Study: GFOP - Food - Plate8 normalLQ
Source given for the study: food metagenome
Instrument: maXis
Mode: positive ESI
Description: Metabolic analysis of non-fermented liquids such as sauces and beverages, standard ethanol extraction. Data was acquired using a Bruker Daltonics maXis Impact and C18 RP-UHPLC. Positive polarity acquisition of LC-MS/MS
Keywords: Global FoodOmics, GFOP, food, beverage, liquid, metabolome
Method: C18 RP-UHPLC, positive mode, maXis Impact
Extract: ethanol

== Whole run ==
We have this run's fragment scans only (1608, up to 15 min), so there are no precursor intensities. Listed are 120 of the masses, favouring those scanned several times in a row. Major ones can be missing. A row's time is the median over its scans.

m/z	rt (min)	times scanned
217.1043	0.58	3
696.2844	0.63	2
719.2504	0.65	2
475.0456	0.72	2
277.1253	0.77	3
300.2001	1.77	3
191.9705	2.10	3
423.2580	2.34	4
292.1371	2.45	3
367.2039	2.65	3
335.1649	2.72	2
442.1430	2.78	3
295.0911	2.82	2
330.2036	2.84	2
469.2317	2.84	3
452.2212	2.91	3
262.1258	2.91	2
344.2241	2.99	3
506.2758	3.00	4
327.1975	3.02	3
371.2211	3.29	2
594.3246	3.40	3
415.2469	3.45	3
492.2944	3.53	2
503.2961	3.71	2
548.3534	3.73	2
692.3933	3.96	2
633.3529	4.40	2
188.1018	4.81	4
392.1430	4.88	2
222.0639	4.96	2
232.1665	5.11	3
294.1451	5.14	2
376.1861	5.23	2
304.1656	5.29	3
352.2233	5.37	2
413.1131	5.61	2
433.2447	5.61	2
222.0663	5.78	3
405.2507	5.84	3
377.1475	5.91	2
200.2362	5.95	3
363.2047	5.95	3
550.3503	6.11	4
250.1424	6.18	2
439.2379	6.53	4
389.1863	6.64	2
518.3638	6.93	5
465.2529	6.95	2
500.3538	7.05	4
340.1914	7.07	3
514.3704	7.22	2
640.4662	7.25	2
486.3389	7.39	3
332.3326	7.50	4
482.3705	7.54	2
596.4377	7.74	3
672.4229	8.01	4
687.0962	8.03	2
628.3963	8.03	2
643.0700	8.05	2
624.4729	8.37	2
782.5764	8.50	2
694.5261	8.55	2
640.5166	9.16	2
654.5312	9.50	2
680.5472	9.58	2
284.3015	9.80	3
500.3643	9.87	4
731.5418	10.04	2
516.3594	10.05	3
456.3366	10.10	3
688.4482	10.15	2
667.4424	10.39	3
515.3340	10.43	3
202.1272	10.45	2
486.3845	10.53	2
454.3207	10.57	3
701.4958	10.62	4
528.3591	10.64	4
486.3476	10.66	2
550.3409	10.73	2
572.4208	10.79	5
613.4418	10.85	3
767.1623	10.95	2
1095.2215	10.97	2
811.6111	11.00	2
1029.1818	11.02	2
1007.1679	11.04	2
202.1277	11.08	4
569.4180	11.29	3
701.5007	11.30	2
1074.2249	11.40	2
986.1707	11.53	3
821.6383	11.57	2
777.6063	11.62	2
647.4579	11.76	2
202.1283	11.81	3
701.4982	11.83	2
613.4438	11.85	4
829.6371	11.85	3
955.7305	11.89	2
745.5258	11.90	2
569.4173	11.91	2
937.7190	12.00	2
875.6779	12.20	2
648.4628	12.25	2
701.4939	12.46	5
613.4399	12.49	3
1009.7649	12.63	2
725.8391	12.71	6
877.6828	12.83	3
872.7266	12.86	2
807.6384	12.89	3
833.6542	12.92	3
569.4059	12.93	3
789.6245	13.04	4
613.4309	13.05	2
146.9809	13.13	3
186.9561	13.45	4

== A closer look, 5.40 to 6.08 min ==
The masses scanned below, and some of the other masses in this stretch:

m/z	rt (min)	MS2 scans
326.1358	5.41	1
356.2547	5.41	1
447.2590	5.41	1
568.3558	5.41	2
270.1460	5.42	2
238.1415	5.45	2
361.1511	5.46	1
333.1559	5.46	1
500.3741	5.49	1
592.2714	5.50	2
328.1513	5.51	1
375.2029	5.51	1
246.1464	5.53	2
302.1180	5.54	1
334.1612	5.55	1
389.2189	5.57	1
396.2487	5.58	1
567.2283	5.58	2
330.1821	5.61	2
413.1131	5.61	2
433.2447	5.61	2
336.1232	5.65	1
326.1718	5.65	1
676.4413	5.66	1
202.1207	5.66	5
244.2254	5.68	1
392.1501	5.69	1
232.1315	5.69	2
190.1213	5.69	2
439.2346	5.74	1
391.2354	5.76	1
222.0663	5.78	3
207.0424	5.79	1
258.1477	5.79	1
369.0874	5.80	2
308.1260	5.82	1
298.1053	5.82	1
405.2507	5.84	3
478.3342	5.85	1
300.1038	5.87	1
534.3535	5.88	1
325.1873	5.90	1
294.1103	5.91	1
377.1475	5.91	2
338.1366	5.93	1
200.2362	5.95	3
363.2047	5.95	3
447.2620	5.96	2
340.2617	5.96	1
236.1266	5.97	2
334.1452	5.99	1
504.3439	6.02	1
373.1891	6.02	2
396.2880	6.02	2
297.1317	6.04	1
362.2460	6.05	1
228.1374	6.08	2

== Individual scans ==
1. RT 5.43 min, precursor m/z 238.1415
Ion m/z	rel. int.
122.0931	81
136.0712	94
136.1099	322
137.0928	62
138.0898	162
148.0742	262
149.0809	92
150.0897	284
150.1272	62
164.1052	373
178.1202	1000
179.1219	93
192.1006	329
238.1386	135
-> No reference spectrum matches. Formula candidates: C11H21NNaO3+ 0.10. Losses from the precursor: C2H6O to 192.1006, C2H4O2 to 178.1202. By mass alone: 150.1272 C10H16N+.

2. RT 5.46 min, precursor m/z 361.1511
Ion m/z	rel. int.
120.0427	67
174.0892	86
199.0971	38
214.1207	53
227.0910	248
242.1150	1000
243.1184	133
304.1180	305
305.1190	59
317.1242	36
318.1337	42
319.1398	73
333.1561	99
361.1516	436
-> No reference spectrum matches. Formula candidates: C17H21N4O5+ 0.56. The first would be C17H20N4O5 as [M+H]+. Under C17H21N4O5+: fragment formulas: 333.1561 C16H21N4O4+, 319.1398 C15H19N4O4+, 304.1180 C16H18NO5+, 227.0910 C11H15O5+.

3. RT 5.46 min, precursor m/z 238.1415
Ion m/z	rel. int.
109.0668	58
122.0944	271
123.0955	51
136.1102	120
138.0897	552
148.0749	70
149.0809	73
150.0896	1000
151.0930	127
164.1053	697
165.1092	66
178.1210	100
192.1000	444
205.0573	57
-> Best ion formula, uncertain: C11H21NNaO3+. Estimated probability 0.63.
Peak formulas, by exact mass: 192.1000 C9H15NNaO2+ (C2H6O lost); 178.1210 C9H17NNaO+ (C2H4O2 lost); 164.1053 C8H15NNaO+ (C3H6O2 lost); 150.0896 C7H13NNaO+ (C4H8O2 lost); 138.0897 C6H13NNaO+ (C5H8O2 lost); 136.1102 C7H15NNa+ (C4H6O3 lost); 122.0944 C6H13NNa+ (C5H8O3 lost)

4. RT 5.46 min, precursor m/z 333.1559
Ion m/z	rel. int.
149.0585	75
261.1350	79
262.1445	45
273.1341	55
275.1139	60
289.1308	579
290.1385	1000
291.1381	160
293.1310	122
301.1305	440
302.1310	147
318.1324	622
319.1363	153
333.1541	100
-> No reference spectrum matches. Formula candidates: C16H21N4O4+ 0.29. Losses from the precursor: CH4O to 301.1305.

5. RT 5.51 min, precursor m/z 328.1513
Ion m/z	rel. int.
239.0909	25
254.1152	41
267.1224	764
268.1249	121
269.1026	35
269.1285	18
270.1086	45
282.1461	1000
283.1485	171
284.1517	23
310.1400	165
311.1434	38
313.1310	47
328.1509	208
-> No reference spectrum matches. Formula candidates: C14H22N3O6+ 0.40; C17H23NNaO4+ 0.31; C12H27NO7P+ 0.10. Losses from the precursor: H2O to 310.1400, CH2O2 to 282.1461.

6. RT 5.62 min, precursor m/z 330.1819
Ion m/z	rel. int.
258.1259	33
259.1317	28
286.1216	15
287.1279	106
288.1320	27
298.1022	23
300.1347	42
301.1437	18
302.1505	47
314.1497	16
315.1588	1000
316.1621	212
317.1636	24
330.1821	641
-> Best ion formula, uncertain: C18H24N3O3+. Estimated probability 0.51.
Peak formulas, by exact mass: 330.1821 precursor; 315.1588 C17H21N3O3+•; 302.1505 C16H20N3O3+ (C2H4 lost); 300.1347 C16H18N3O3+ (C2H6 lost); 287.1279 C15H17N3O3+•

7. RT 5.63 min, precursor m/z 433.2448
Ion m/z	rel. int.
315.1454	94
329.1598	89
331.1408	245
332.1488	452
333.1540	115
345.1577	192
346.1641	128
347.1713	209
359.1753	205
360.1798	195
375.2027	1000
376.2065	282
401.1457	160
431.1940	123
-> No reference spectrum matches. Formula candidates: C22H33N4O5+ 0.21.

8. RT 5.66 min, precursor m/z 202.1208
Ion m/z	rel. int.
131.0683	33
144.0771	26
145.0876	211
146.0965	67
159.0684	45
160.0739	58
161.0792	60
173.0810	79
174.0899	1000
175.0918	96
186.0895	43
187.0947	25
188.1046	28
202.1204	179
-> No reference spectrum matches. No confident formula. Losses from the precursor: C2H4 to 174.0899. By mass alone: 146.0965 C10H12N+.

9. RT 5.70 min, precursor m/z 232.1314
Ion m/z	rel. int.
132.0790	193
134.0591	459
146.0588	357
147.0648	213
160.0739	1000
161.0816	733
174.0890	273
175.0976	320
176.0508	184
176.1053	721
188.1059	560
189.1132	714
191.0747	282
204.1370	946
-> Ion C14H18NO2+, likely [M+H]+ of C14H17NO2; structure open.

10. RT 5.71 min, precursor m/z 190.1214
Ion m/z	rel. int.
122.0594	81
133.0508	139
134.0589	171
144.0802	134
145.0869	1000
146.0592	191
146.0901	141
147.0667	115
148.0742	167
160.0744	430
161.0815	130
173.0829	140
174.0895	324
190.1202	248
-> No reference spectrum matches. No confident formula. Losses from the precursor: C3H6 to 148.0742, C2H6O to 144.0802, C4H8 to 134.0589. By mass alone: 144.0802 C10H10N+.

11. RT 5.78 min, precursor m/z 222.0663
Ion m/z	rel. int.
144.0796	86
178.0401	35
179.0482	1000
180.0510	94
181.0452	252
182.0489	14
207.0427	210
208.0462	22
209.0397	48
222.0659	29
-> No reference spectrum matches. Formula candidates: C13H8N3O+ 0.87. The first would be C13H7N3O as [M+H]+.

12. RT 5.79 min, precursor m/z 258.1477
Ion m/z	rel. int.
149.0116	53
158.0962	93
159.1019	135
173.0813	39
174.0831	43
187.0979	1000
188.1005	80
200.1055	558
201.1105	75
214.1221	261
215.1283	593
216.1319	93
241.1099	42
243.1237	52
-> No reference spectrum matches. No confident formula. By mass alone: 158.0962 C11H12N+.

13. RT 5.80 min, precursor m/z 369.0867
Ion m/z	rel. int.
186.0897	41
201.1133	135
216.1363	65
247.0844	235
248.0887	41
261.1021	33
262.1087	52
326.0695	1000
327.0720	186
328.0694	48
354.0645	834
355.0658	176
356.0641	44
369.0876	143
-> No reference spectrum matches. Formula candidates: C14H17N4O6S+ 0.23.

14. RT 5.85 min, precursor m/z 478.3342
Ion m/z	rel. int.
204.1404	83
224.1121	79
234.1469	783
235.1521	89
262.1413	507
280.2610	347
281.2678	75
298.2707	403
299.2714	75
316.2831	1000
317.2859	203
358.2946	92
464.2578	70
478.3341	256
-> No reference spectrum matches. No confident formula. Losses from the precursor: C6H10O5 to 316.2831, C6H12O6 to 298.2707.

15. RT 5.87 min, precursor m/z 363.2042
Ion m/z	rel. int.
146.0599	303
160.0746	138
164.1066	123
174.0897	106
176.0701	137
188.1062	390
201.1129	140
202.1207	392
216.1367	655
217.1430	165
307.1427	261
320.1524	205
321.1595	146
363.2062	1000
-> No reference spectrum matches. No confident formula. Losses from the precursor: C4H8 to 307.1427.

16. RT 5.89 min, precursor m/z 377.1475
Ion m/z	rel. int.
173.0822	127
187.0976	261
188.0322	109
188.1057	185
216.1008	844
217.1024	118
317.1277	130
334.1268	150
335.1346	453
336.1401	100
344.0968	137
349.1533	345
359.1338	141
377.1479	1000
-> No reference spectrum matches. Formula candidates: C20H22N2NaO4+ 0.13. Losses from the precursor: CO to 349.1533, C2H4O2 to 317.1277.

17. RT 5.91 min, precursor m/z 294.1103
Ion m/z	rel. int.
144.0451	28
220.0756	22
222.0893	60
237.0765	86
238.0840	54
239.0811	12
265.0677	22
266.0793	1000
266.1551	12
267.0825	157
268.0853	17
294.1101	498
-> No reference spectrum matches. Formula candidates: C11H21NO6P+ 0.40. Losses from the precursor: C2H4 to 266.0793.

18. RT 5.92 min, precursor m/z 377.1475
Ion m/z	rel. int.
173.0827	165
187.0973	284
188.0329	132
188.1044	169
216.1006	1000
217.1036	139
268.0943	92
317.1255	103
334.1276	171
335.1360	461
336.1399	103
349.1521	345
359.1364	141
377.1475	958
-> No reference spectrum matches. Formula candidates: C20H22N2NaO4+ 0.11. Losses from the precursor: H2O to 359.1364, CO to 349.1521, C2H2O to 335.1360, C2H4O2 to 317.1255.

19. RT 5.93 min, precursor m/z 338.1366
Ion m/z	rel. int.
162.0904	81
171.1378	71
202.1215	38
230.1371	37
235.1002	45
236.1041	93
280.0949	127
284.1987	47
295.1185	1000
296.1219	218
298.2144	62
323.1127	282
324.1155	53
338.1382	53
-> Best ion formula, uncertain: C18H21NNaO4+. Estimated probability 0.54.
Peak formulas, by exact mass: 338.1382 precursor; 323.1127 C17H18NNaO4+•; 280.0949 C15H15NNaO3+ (C3H6O lost); 236.1041 C14H15NNaO+ (C4H6O3 lost); 162.0904 C10H12NO+ (C8H9NaO3 lost)

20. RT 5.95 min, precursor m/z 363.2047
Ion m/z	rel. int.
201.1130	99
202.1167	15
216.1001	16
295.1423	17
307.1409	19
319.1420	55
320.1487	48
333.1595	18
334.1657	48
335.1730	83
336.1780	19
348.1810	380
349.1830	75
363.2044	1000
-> Best ion formula, uncertain: C21H28N2NaO2+. Estimated probability 0.50.
Peak formulas, by exact mass: 363.2044 precursor; 348.1810 C20H25N2NaO2+•; 335.1730 C19H24N2NaO2+ (C2H4 lost); 334.1657 C19H23N2NaO2+•; 320.1487 C18H21N2NaO2+•; 319.1420 C18H20N2NaO2+ (C3H8 lost); 307.1409 C17H20N2NaO2+ (C4H8 lost); 295.1423 C16H20N2NaO2+ (C5H8 lost); 216.1001 C11H15NNaO2+ (C10H13N lost); 201.1130 C11H16NNaO+•

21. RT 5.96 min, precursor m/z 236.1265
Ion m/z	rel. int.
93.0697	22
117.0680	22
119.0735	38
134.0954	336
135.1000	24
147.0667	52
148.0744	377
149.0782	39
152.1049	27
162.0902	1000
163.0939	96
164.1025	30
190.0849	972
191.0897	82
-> Best ion formula, uncertain: C13H18NO3+.

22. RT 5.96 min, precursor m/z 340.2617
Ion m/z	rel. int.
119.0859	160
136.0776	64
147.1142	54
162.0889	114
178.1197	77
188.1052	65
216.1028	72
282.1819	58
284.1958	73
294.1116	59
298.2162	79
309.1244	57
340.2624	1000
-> [M+Na]+ of C21H35NO; a weak lead is Amorolfine, CCC(C)(C)c1ccc(CC(C)CN2CC(C)OC(C)C2)cc1 or something close to it. Estimated probability 0.57.
Peak formulas, by exact mass: 340.2624 precursor; 282.1819 C17H25NNaO+ (C4H10 lost); 188.1052 C10H15NNaO+ (C11H20 lost); 178.1197 C9H17NNaO+ (C12H18 lost); 162.0889 C8H13NNaO+ (C13H22 lost); 119.0859 C9H11+
Ranked candidates for C21H35NO [M+Na]+: Amorolfine, CCC(C)(C)c1ccc(CC(C)CN2CC(C)OC(C)C2)cc1: 33%; other: 67%

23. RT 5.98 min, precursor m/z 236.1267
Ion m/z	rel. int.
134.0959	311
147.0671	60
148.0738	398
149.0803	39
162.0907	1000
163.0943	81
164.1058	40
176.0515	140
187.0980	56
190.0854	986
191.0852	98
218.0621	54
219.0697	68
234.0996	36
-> Best ion formula, uncertain: C13H18NO3+. Estimated probability 0.68.
Peak formulas, by exact mass: 190.0854 C11H12NO2+ (C2H6O lost); 162.0907 C10H12NO+ (C3H6O2 lost); 134.0959 C9H12N+ (C4H6O3 lost)

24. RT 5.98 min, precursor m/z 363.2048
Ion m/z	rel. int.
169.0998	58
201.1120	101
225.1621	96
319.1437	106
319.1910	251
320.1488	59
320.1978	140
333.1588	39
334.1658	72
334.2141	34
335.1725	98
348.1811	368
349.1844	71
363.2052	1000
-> Best ion formula, uncertain: C21H28N2NaO2+. Estimated probability 0.50.
Peak formulas, by exact mass: 363.2052 precursor; 348.1811 C20H25N2NaO2+•; 335.1725 C19H24N2NaO2+ (C2H4 lost); 334.1658 C19H23N2NaO2+•; 333.1588 C19H22N2NaO2+ (C2H6 lost); 320.1978 C20H27NNaO+ (HNCO lost); 320.1488 C18H21N2NaO2+•; 319.1910 C20H26NNaO+•; 201.1120 C11H16NNaO+•

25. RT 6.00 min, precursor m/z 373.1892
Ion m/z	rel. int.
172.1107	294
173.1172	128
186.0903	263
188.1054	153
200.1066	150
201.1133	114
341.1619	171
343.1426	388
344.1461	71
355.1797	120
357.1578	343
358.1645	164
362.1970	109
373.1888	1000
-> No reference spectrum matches. No confident formula. Losses from the precursor: H2O to 355.1797, CH4O to 341.1619.

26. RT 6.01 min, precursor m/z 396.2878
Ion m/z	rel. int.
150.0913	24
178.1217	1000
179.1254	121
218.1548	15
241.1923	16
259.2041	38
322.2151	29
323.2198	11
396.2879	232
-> Ion C26H38NO2+, likely [M+H]+ of C26H37NO2; structure open. Estimated probability 0.86.
Peak formulas, by exact mass: 396.2879 precursor; 178.1217 C11H16NO+

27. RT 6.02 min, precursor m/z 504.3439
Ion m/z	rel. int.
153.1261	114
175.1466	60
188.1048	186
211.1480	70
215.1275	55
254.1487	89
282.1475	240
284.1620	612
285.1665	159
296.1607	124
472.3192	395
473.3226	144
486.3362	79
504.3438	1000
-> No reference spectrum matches. Formula candidates: C28H46N3O5+ 0.52. The first would be C28H45N3O5 as [M+H]+. Under C28H46N3O5+: peaks explained: 472.3192 C27H42N3O4+, 296.1607 C14H22N3O4+, 254.1487 C12H20N3O3+, 215.1275 C11H19O4+, 211.1480 C16H19+. Losses from the precursor: CH4O to 472.3192.

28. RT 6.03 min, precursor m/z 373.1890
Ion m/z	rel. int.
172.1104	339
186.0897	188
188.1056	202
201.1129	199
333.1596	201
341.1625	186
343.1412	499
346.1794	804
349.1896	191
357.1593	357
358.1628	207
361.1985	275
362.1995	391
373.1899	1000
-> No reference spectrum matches. No confident formula. Losses from the precursor: HCN to 346.1794, CH4O to 341.1625.

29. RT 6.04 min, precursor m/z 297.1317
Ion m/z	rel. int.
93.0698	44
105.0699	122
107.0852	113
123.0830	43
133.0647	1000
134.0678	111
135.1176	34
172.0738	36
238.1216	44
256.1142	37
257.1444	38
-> Ion C15H21O6+, likely [M+H]+ of C15H20O6; structure open. Estimated probability 0.90.
Peak formulas, by exact mass: 133.0647 C9H9O+ (C6H12O5 lost); 107.0852 C8H11+ (C7H10O6 lost); 105.0699 C8H9+ (C7H12O6 lost); 93.0698 C7H9+

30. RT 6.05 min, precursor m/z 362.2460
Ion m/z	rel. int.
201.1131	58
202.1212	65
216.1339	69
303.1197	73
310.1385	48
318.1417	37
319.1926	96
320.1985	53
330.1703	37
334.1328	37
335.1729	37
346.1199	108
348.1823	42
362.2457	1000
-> Appears at about the same time as scan 22, and together they fit one molecule, C21H35NO, as [M+Na]+ there and [M+2Na-H]+ here. Going by this scan only: Best ion formula, uncertain: C25H32NO+. A better scan would help confirm this.

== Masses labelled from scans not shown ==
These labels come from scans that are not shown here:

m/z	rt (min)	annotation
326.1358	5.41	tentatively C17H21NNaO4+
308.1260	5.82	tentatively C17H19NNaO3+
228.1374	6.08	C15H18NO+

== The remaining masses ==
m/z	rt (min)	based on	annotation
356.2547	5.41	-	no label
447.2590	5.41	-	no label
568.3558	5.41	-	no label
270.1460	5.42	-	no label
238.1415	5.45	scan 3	tentatively C11H21NNaO3+
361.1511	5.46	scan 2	no label
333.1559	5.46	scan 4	no label
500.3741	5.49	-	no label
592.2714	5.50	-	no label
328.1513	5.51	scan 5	no label
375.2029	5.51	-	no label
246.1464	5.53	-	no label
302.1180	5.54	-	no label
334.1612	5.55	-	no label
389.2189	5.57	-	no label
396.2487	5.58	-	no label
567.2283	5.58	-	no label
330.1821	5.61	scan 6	tentatively C18H24N3O3+
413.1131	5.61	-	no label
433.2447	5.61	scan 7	no label
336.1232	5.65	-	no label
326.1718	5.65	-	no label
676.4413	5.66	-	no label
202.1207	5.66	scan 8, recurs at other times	no label (perhaps background, or a peak's tail)
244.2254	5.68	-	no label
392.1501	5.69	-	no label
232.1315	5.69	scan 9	probably C14H17NO2 [M+H]+
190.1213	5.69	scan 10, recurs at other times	no label (perhaps background, or a peak's tail)
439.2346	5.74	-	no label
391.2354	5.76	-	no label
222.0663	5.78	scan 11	no label
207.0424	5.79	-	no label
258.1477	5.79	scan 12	no label
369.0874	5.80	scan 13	no label
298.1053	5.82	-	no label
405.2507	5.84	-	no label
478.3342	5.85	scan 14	no label
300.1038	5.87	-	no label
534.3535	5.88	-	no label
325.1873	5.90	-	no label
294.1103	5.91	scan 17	no label
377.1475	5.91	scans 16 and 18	no label
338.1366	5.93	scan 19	tentatively C18H21NNaO4+
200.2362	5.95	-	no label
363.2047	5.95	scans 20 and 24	tentatively C21H28N2NaO2+
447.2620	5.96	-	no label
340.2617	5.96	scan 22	tentatively Amorolfine or an isomer, C21H35NO [M+Na]+
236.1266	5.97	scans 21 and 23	tentatively C13H18NO3+
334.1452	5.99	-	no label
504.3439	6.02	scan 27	no label
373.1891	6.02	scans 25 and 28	no label
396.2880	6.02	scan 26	probably C26H37NO2 [M+H]+
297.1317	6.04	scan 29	probably C15H20O6 [M+H]+
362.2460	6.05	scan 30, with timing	tentatively C25H32NO+, though it may just be [M+2Na-H]+ of the molecule that gives 340.2617 (tentatively Amorolfine or an isomer)